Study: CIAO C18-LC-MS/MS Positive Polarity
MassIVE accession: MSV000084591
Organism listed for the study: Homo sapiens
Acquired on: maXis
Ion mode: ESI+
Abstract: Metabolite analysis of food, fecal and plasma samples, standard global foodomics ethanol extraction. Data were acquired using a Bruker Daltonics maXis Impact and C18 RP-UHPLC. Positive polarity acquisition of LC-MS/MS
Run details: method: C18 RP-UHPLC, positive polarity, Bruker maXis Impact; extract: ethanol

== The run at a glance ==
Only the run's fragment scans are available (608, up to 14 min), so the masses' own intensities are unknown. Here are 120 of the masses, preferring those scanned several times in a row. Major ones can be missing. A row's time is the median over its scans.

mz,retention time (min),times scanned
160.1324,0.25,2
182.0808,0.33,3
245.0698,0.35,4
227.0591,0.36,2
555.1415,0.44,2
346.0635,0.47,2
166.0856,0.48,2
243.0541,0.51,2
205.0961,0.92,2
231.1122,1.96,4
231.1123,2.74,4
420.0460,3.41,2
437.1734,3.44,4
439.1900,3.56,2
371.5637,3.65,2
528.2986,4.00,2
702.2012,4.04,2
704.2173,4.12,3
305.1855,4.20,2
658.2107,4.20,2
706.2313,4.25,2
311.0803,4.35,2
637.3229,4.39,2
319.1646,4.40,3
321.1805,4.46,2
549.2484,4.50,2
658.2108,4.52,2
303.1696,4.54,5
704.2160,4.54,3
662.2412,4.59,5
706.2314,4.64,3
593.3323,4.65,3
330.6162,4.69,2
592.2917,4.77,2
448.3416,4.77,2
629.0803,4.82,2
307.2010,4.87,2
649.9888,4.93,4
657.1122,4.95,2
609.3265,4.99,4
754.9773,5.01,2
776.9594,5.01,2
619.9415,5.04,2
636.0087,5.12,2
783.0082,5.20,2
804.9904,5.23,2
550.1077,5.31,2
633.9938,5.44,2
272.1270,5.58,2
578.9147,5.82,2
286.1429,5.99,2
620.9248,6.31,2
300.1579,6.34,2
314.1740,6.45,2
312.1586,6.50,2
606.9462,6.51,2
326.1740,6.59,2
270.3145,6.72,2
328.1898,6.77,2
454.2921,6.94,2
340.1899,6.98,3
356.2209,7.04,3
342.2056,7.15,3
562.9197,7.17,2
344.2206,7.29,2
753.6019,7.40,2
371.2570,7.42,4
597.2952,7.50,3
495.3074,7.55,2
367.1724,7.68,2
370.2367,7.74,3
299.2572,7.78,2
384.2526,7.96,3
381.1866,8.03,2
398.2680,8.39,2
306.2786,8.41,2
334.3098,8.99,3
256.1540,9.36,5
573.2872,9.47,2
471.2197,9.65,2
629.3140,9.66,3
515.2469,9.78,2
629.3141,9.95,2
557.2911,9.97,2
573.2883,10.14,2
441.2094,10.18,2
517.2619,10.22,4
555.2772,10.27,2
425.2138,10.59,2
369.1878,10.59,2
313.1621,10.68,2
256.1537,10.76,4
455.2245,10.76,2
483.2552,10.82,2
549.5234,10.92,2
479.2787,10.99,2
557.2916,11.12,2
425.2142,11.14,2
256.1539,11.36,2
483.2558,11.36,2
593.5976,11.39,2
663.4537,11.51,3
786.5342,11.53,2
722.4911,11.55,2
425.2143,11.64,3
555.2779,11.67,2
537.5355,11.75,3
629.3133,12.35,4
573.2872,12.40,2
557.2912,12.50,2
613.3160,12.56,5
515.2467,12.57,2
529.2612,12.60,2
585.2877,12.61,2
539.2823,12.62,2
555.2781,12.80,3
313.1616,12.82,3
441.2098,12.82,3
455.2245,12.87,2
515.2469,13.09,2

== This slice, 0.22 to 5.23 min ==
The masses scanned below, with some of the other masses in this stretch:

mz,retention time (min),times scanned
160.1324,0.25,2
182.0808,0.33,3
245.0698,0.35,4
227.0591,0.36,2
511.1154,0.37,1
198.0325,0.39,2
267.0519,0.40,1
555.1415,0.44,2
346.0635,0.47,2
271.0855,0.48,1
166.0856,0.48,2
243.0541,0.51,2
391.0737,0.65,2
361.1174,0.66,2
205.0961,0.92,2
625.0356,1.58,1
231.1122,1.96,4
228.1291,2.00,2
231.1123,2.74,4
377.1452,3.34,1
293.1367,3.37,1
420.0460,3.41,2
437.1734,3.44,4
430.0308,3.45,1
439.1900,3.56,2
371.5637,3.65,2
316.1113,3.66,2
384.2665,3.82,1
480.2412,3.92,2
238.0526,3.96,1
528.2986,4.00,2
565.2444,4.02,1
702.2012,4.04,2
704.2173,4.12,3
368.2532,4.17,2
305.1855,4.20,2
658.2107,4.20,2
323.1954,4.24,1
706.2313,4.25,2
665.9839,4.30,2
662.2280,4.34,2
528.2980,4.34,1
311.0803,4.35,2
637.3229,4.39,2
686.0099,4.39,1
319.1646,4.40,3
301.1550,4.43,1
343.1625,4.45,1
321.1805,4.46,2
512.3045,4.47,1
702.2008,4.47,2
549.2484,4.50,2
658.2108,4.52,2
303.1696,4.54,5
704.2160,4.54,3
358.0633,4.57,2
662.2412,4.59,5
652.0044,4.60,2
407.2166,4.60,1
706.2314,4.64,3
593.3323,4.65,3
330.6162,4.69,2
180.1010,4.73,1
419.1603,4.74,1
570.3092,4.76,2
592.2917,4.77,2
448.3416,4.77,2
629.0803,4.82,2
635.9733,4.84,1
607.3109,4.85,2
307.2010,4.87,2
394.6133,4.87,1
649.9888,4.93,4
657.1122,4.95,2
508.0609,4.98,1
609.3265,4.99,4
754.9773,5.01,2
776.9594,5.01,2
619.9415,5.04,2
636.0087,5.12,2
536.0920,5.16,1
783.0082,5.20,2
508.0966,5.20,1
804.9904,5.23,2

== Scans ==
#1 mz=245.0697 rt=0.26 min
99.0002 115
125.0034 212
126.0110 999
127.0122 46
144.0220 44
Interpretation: Ion C8H13N4O3S+, likely [M+H]+ of C8H12N4O3S; structure open.
Possible structures for C8H12N4O3S [M+H]+ (probability):
  CON=C(C(=O)NCCO)c1csc(N)n1: 0.27
  something else: 0.73
Peak formulas, by exact mass:
  99.0002: C3H3N2S+ (loss of C5H10N2O3)
  125.0034: C4H3N3S+•
  126.0110: C4H4N3S+ (loss of C4H9NO3)
  144.0220: C4H6N3OS+ (loss of C4H7NO2)

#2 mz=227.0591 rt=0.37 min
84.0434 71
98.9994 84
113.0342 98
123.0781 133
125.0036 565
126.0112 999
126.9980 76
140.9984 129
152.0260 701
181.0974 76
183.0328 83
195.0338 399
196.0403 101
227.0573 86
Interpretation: Best ion formula, uncertain: C8H11N4O2S+.
Peak formulas, by exact mass:
  84.0434: C4H6NO+ (loss of C4H5N3OS)
  98.9994: C3H3N2S+ (loss of C5H8N2O2)
  113.0342: C4H5N2O2+ (loss of C4H6N2S)
  126.0112: C4H4N3S+ (loss of C4H7NO2)
  152.0260: C6H6N3S+ (loss of C2H5NO2)
  183.0328: C6H7N4OS+ (loss of C2H4O)
  196.0403: C7H8N4OS+•
  227.0573: precursor

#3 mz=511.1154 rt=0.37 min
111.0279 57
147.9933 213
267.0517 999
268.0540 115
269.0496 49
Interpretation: Comes out with scan 1, and together they fit one molecule, C8H12N4O3S, as [M+H]+ there and [2M+Na]+ here. The ion is then C16H24N8NaO6S2+.
Peak formulas, by exact mass:
  111.0279: C2H7O5+
  147.9933: C4H3N3NaS+

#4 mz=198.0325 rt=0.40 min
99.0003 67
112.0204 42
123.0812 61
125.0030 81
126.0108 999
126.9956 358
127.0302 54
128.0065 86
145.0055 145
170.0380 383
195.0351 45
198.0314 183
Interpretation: Best ion formula, uncertain: C7H8N3O2S+.
Possible structures for C7H9N3O3S [M+H-H2O]+ (probability):
  2-[(2-amino-1,3-thiazole-4-carbonyl)amino]propanoic acid, CC(NC(=O)c1csc(N)n1)C(=O)O: 0.27
  something else: 0.73
Peak formulas, by exact mass:
  99.0003: C3H3N2S+ (loss of C4H5NO2)
  112.0204: C5H6NS+ (loss of C2H2N2O2)
  126.0108: C4H4N3S+ (loss of C3H4O2)
  126.9956: C4H3N2OS+ (loss of C3H5NO)
  145.0055: C4H5N2O2S+ (loss of C3H3N)
  170.0380: C6H8N3OS+ (loss of CO)
  198.0314: precursor

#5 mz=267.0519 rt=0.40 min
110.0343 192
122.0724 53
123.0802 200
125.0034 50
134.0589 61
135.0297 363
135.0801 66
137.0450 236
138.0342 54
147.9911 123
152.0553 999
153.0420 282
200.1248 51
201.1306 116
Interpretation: Elutes with scan 1, and together they fit one molecule, C8H12N4O3S, as [M+H]+ there and [M+Na]+ here. The ion is then C8H12N4NaO3S+.
Peak formulas, by exact mass:
  110.0343: C4H4N3O+ (loss of C4H8NNaO2S)
  135.0297: C5H3N4O+
  137.0450: C5H5N4O+ (loss of C3H7NaO2S)
  138.0342: C5H9NNaS+ (loss of C3H3N3O3)

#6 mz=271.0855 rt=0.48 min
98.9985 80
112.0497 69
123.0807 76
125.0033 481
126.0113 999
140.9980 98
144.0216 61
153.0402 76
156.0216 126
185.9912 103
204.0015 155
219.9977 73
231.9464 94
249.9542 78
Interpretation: Best ion formula, uncertain: C10H15N4O3S+.
Possible structures for C10H14N4O3S [M+H]+ (probability):
  CC(C)ON=C(C(=O)NCC=O)c1csc(N)n1 (in silico): 0.11
  something else: 0.89
Peak formulas, by exact mass:
  112.0497: C4H6N3O+ (loss of C6H9NO2S)
  125.0033: C4H3N3S+•
  126.0113: C4H4N3S+ (loss of C6H11NO3)
  144.0216: C4H6N3OS+ (loss of C6H9NO2)
  153.0402: C5H5N4O2+ (loss of C5H10OS)
  156.0216: C5H6N3OS+ (loss of C5H9NO2)

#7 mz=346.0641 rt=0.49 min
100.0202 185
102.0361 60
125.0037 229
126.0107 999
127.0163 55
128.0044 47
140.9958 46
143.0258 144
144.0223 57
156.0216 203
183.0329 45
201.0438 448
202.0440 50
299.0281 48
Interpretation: Ion formula C11H16N5O4S2+; adduct and structure open. Class: Carboxylic acids and derivatives.
Peak formulas, by exact mass:
  100.0202: C4H6NS+
  102.0361: C4H8NS+
  126.0107: C4H4N3S+
  143.0258: C5H7N2OS+
  144.0223: C4H6N3OS+
  156.0216: C5H6N3OS+ (loss of C6H10N2O3S)
  183.0329: C6H7N4OS+ (loss of C5H9NO3S)
  202.0440: C7H12N3S2+ (loss of C4H4N2O4)

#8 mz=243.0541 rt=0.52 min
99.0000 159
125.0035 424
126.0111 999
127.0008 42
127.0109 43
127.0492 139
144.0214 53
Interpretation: Ion C8H11N4O3S+, likely [M+H]+ of C8H10N4O3S; structure open.
Possible structures for C8H10N4O3S [M+H]+ (probability):
  CON=C(C(=O)NCC=O)c1csc(N)n1: 0.46
  something else: 0.54
Peak formulas, by exact mass:
  99.0000: C3H3N2S+ (loss of C5H8N2O3)
  125.0035: C4H3N3S+•
  126.0111: C4H4N3S+ (loss of C4H7NO3)
  127.0492: C5H7N2O2+ (loss of C3H4N2OS)
  144.0214: C4H6N3OS+ (loss of C4H5NO2)

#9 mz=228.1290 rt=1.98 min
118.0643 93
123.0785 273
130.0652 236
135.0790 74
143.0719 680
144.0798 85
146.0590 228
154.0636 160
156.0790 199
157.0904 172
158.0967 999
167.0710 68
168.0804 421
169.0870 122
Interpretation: Formula: undetermined. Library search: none.

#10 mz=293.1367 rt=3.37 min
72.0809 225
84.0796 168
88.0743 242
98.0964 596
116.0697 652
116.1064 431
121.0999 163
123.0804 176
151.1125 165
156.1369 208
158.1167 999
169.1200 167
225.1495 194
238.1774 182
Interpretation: Fragments with one fitting formula: 158.1167 C8H16NO2+, 121.0999 C9H13+, 116.1064 C6H14NO+, 116.0697 C5H10NO2+, 98.0964 C6H12N+, 88.0743 C4H10NO+, 84.0796 C5H10N+, 72.0809 C4H10N+. Often a marker: 84.0796 (lysine or pipecolate immonium); isomers are possible. Formula: undetermined. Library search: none.

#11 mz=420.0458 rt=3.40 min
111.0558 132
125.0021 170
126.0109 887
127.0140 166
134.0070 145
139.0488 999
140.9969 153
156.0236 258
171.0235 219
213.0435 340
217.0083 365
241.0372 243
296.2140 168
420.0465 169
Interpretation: Fragments with one fitting formula: 139.0488 C6H7N2O2+. Tentative formulas, best first: C15H15N3NaO8S+, score 0.19. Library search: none.

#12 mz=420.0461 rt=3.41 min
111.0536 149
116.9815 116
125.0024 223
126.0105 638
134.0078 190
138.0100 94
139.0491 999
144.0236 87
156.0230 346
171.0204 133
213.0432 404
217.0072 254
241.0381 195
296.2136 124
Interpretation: Fragments with one fitting formula: 139.0491 C6H7N2O2+, 111.0536 C5H7N2O+. Tentative formulas, best first: C15H13F3N3O6S+, score 0.17. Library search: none.

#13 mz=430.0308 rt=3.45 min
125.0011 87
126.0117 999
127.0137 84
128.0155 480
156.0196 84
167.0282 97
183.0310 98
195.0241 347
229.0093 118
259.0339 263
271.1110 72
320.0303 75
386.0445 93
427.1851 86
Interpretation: Best ion formula, uncertain: C14H16N5O5S3+.
Peak formulas, by exact mass:
  126.0117: C4H4N3S+
  128.0155: C5H6NOS+
  229.0093: C8H9N2O2S2+
  259.0339: C13H11N2S2+ (loss of CH5N3O5S)
  320.0303: C13H10N3O5S+ (loss of CH6N2S2)

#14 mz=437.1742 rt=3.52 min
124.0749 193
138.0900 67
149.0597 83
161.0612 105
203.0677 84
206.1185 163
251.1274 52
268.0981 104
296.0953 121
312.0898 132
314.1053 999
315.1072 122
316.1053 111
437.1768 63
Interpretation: Formula: undetermined. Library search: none.

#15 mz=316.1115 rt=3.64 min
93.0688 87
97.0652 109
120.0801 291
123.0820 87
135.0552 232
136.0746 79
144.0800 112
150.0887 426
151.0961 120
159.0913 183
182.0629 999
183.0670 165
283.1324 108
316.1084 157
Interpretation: Likely 5-O-Desmethyl Omeprazole Sulfide, COc1c(C)cnc(CSc2nc3ccc(O)cc3[nH]2)c1C (C16H17N3O2S, [M+H]+). Class: Benzimidazoles.
Possible structures for C16H17N3O2S [M+H]+ (probability):
  5-O-Desmethyl Omeprazole Sulfide, COc1c(C)cnc(CSc2nc3ccc(O)cc3[nH]2)c1C: 0.74
  something else: 0.26
Peak formulas, by exact mass:
  93.0688: C7H9+
  120.0801: C8H10N+ (loss of C8H8N2O2S)
  135.0552: C7H7N2O+ (piece *c1nc2ccc(O)cc2[nH]1)
  136.0746: C8H10NO+ (piece *c1ncc(C)c(OC)c1C)
  144.0800: C10H10N+ (loss of C6H8N2O2S)
  159.0913: C10H11N2+ (loss of C6H7NO2S)
  182.0629: C9H12NOS+ (piece *SCc1ncc(C)c(OC)c1C)
  316.1084: precursor

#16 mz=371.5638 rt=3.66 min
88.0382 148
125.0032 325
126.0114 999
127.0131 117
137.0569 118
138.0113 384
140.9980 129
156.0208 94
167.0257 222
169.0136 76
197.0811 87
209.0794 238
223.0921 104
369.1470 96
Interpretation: Fragments with one fitting formula: 88.0382 C3H6NO2+. Formula: undetermined. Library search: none.

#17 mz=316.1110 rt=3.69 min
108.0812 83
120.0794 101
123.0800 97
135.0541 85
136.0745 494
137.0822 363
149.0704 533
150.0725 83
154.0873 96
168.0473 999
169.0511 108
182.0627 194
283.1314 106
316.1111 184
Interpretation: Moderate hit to Omeprazole 4-desmethylthioether, COc1ccc2[nH]c(SCc3[nH]cc(C)c(=O)c3C)nc2c1; C16H17N3O2S as [M+H]+. The formula is firmer than the structure. (Organoheterocyclic compounds > Benzimidazoles).
Peak formulas, by exact mass:
  136.0745: C8H10NO+ (loss of C8H8N2OS)
  137.0822: C8H11NO+•
  149.0704: C8H9N2O+ (loss of C8H9NOS)
  168.0473: C8H10NOS+ (loss of C8H8N2O)
  316.1111: precursor

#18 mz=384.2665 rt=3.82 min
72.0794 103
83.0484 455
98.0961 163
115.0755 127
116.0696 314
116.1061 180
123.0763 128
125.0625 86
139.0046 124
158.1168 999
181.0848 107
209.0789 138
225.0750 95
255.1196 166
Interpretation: Fragments with one fitting formula: 158.1168 C8H16NO2+, 116.0696 C5H10NO2+, 98.0961 C6H12N+, 72.0794 C4H10N+. Formula: undetermined. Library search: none.

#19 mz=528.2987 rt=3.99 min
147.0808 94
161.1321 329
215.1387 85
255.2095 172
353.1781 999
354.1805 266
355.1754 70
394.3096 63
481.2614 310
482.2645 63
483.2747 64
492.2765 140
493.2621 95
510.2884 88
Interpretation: Best ion formula, uncertain: C27H46NO7S+. This scan alone may not settle the call.

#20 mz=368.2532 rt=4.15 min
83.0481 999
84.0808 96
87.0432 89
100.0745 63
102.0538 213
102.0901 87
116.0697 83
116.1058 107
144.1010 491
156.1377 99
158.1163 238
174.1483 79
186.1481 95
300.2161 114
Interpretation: Tentative formulas, best first: C19H34N3O4+, score 0.53. The first would be C19H33N3O4 as [M+H]+. Under C19H34N3O4+: peaks explained: 300.2161 C16H30NO4+, 186.1481 C10H20NO2+, 174.1483 C9H20NO2+, 158.1163 C8H16NO2+, 156.1377 C9H18NO+, 144.1010 C7H14NO2+, 116.1058 C6H14NO+, 116.0697 C5H10NO2+, 102.0901 C5H12NO+, 102.0538 C4H8NO2+, 100.0745 C5H10NO+, 87.0432 C4H7O2+, 84.0808 C5H10N+, 83.0481 C5H7O+. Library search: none.

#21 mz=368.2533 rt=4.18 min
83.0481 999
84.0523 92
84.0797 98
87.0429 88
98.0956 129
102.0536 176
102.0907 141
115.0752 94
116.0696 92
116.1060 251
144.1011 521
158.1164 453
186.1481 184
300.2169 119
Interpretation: Fragments with one fitting formula: 144.1011 C7H14NO2+, 116.0696 C5H10NO2+, 115.0752 C6H11O2+, 102.0536 C4H8NO2+, 98.0956 C6H12N+, 87.0429 C4H7O2+, 84.0797 C5H10N+. Tentative formulas, best first: C19H34N3O4+, score 0.49. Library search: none.

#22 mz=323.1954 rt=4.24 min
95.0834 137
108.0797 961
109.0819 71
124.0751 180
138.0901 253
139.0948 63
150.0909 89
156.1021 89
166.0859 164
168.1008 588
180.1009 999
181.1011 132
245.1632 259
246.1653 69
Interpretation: Best ion formula, uncertain: C17H27N2O4+.
Peak formulas, by exact mass:
  108.0797: C7H10N+
  124.0751: C7H10NO+ (loss of C10H17NO3)
  138.0901: C8H12NO+ (loss of C9H15NO3)
  150.0909: C9H12NO+ (loss of C8H15NO3)
  166.0859: C9H12NO2+ (loss of C8H15NO2)
  168.1008: C9H14NO2+ (loss of C8H13NO2)
  180.1009: C10H14NO2+ (loss of C7H13NO2)
  245.1632: C15H21N2O+ (loss of C2H6O3)

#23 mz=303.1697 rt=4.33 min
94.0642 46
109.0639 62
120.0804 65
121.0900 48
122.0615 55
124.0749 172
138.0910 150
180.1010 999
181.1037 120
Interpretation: Best ion formula, uncertain: C17H23N2O3+.
Peak formulas, by exact mass:
  94.0642: C6H8N+
  109.0639: C7H9O+ (loss of C10H14N2O2)
  120.0804: C8H10N+ (loss of C9H13NO3)
  124.0749: C7H10NO+ (loss of C10H13NO2)
  138.0910: C8H12NO+ (loss of C9H11NO2)
  180.1010: C10H14NO2+ (loss of C7H9NO)

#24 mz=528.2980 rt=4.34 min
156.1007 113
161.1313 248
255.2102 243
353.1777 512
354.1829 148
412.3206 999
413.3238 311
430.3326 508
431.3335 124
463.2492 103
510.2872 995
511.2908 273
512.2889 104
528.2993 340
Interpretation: Ion C27H46NO7S+, likely [M+H]+ of C27H45NO7S; structure open. Class: Steroids and steroid derivatives.
Peak formulas, by exact mass:
  156.1007: C8H14NO2+
  161.1313: C12H17+
  255.2102: C19H27+
  412.3206: C24H46NO2S+ (loss of C3O5)
  463.2492: C26H39O5S+
  510.2872: C27H44NO6S+ (loss of H2O)
  528.2993: precursor

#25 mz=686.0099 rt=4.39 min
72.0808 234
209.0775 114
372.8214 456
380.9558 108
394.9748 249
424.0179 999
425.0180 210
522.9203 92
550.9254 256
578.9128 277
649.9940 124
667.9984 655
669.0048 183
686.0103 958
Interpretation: Mass differences fit H2O to 667.9984. Fragments with one fitting formula: 72.0808 C4H10N+. Formula: undetermined. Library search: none.

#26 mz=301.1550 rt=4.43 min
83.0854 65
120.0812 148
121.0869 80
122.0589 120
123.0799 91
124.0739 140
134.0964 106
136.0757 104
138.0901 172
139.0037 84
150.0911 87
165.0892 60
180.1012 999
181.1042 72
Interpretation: Ion formula C17H21N2O3+; adduct and structure open.
Peak formulas, by exact mass:
  83.0854: C6H11+
  122.0589: C7H8NO+ (loss of C10H13NO2)
  124.0739: C7H10NO+ (loss of C10H11NO2)
  134.0964: C9H12N+ (loss of C8H9NO3)
  138.0901: C8H12NO+ (loss of C9H9NO2)
  150.0911: C9H12NO+ (loss of C8H9NO2)
  165.0892: C10H13O2+ (loss of C7H8N2O)
  180.1012: C10H14NO2+ (loss of C7H7NO)

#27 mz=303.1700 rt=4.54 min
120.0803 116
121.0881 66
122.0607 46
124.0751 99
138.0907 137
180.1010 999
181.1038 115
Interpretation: Best ion formula, uncertain: C17H23N2O3+.
Peak formulas, by exact mass:
  120.0803: C8H10N+ (loss of C9H13NO3)
  124.0751: C7H10NO+ (loss of C10H13NO2)
  138.0907: C8H12NO+ (loss of C9H11NO2)
  180.1010: C10H14NO2+ (loss of C7H9NO)

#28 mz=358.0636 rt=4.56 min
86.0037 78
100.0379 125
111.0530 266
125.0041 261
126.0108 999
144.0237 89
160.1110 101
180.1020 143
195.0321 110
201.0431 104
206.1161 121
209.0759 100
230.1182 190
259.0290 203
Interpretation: Best ion formula, uncertain: C12H16N5O4S2+. Class: Lactams.
Possible structures for C12H15N5O4S2 [M+H]+ (probability):
  CON=C(C(=O)NCC1NC(C(=O)O)=CCS1)c1csc(N)n1: 0.14
  CON=C(C(=O)NCC1N=C(C(=O)O)CCS1)c1csc(N)n1: 0.06
  something else: 0.80
Peak formulas, by exact mass:
  100.0379: C4H6NO2+
  125.0041: C6H5OS+
  126.0108: C4H4N3S+
  195.0321: C7H7N4OS+ (loss of C5H9NO3S)
  201.0431: C6H9N4O2S+ (loss of C6H7NO2S)
  259.0290: C8H11N4O2S2+ (loss of C4H5NO2)

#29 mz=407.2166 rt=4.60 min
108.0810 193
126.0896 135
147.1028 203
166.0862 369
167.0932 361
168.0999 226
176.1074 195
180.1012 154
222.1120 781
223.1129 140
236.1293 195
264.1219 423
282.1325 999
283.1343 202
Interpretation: Fragments with one fitting formula: 108.0810 C7H10N+. Formula: undetermined. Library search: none.

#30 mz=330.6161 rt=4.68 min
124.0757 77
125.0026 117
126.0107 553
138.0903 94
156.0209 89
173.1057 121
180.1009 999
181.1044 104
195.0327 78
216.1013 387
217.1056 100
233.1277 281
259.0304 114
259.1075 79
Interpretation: Fragments with one fitting formula: 124.0757 C7H10NO+. Formula: undetermined. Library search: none.

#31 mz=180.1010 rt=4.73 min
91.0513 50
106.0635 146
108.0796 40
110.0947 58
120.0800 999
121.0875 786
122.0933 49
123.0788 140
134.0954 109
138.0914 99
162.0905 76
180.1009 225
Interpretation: Ion formula C10H14NO2+; adduct and structure open. Class: Pyridines and derivatives.
Peak formulas, by exact mass:
  106.0635: C7H8N+ (loss of C3H6O2)
  108.0796: C7H10N+ (loss of C3H4O2)
  110.0947: C7H12N+ (loss of C3H2O2)
  120.0800: C8H10N+ (loss of C2H4O2)
  121.0875: C8H11N+•
  134.0954: C9H12N+ (loss of CH2O2)
  162.0905: C10H12NO+ (loss of H2O)
  180.1009: precursor

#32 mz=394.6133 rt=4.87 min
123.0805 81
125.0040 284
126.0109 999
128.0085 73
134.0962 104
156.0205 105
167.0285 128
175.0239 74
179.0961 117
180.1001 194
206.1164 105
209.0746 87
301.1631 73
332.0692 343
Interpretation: Fragments with one fitting formula: 134.0962 C9H12N+. Formula: undetermined. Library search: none.

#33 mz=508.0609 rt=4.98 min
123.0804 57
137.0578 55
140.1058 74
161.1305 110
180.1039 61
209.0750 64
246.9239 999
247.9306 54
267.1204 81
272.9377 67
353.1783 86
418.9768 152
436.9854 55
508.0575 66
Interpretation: Fragments with one fitting formula: 161.1305 C12H17+. Formula: undetermined. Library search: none.

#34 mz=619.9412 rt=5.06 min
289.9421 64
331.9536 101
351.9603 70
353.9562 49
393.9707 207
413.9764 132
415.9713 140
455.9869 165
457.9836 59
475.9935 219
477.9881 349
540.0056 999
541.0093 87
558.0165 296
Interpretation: Likely inorganic or metal-containing ion.

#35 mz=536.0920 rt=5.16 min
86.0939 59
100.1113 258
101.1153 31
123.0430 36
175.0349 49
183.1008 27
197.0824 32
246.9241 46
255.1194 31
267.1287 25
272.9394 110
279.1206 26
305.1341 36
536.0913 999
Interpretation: Fragments with one fitting formula: 100.1113 C6H14N+. Formula: undetermined. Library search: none.

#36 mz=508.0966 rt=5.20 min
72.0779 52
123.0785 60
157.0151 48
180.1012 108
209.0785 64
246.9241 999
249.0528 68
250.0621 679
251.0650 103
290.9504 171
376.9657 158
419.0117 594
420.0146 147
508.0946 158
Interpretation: Tentative formulas, best first: C20H24NNaO11P+, score 0.25. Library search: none.

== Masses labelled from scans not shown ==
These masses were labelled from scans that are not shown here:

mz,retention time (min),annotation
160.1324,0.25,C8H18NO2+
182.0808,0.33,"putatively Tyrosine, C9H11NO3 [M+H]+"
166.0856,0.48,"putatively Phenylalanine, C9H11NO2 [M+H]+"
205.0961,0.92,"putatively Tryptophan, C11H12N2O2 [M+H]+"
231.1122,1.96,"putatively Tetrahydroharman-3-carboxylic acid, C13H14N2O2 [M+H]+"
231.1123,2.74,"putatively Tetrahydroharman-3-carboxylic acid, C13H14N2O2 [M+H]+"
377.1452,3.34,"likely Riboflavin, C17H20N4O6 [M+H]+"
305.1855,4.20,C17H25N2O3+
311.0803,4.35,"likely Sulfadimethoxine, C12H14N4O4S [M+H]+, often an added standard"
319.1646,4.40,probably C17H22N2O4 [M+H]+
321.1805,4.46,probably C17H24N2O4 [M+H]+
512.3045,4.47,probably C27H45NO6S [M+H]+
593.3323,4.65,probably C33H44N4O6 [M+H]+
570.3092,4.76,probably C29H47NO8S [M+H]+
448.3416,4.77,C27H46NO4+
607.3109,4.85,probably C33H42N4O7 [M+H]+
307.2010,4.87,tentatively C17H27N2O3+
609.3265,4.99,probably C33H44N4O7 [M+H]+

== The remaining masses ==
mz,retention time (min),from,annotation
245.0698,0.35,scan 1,probably C8H12N4O3S [M+H]+
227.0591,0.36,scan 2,tentatively C8H11N4O2S+
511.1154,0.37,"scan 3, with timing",probably [2M+Na]+ of the molecule that gives 245.0698 (C8H12N4O3S)
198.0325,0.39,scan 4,tentatively C7H8N3O2S+
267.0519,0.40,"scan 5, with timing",probably [M+Na]+ of the molecule that gives 245.0698 (C8H12N4O3S)
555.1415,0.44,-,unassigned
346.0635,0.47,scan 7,C11H16N5O4S2+
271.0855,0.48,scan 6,tentatively C10H15N4O3S+
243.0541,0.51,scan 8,probably C8H10N4O3S [M+H]+
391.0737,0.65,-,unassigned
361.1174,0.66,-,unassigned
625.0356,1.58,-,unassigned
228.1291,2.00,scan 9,unassigned
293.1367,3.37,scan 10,unassigned
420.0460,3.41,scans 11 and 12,unassigned
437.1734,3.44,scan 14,unassigned
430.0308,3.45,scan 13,tentatively C14H16N5O5S3+
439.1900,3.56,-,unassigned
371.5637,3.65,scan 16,unassigned
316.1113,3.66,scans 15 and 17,"likely 5-O-Desmethyl Omeprazole Sulfide, C16H17N3O2S [M+H]+"
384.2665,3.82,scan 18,unassigned
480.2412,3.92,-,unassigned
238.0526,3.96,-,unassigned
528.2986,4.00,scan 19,tentatively C27H46NO7S+
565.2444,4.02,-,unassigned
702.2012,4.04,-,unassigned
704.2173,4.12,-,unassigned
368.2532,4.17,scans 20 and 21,unassigned
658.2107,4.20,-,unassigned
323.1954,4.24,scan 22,tentatively C17H27N2O4+
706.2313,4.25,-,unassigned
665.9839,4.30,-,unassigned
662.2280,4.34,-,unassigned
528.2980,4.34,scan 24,probably C27H45NO7S [M+H]+
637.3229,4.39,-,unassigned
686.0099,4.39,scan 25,unassigned
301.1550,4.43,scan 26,C17H21N2O3+
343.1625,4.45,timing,probably [M+Na]+ of the molecule that gives 321.1805 (C17H24N2O4)
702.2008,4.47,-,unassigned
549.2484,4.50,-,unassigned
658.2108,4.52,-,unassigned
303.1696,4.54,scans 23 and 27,tentatively C17H23N2O3+
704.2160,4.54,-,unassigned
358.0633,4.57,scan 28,tentatively C12H16N5O4S2+
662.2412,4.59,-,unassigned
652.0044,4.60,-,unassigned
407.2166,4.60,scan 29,unassigned
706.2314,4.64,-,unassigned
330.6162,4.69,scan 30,unassigned
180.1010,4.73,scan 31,C10H14NO2+
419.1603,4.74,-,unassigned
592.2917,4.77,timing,probably [M+Na]+ of the molecule that gives 570.3092 (C29H47NO8S)
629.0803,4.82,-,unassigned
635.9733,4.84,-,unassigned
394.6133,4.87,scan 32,unassigned
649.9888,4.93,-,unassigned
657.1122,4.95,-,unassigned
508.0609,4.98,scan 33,unassigned
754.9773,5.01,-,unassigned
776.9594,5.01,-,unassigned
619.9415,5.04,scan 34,probably an inorganic or metal-containing ion
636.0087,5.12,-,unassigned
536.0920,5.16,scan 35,unassigned
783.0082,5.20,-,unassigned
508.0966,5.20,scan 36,unassigned
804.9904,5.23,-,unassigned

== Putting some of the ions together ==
- At 0.35 min, 3 masses probably come from one molecule, C8H12N4O3S: 245.0698 [M+H]+, 267.0519 [M+Na]+ and 511.1154 [2M+Na]+.
- At 4.46 min, 2 masses probably come from one molecule, C17H24N2O4: 321.1805 [M+H]+ and 343.1625 [M+Na]+.
- At 4.76 min, 2 masses probably come from one molecule, C29H47NO8S: 570.3092 [M+H]+ and 592.2917 [M+Na]+.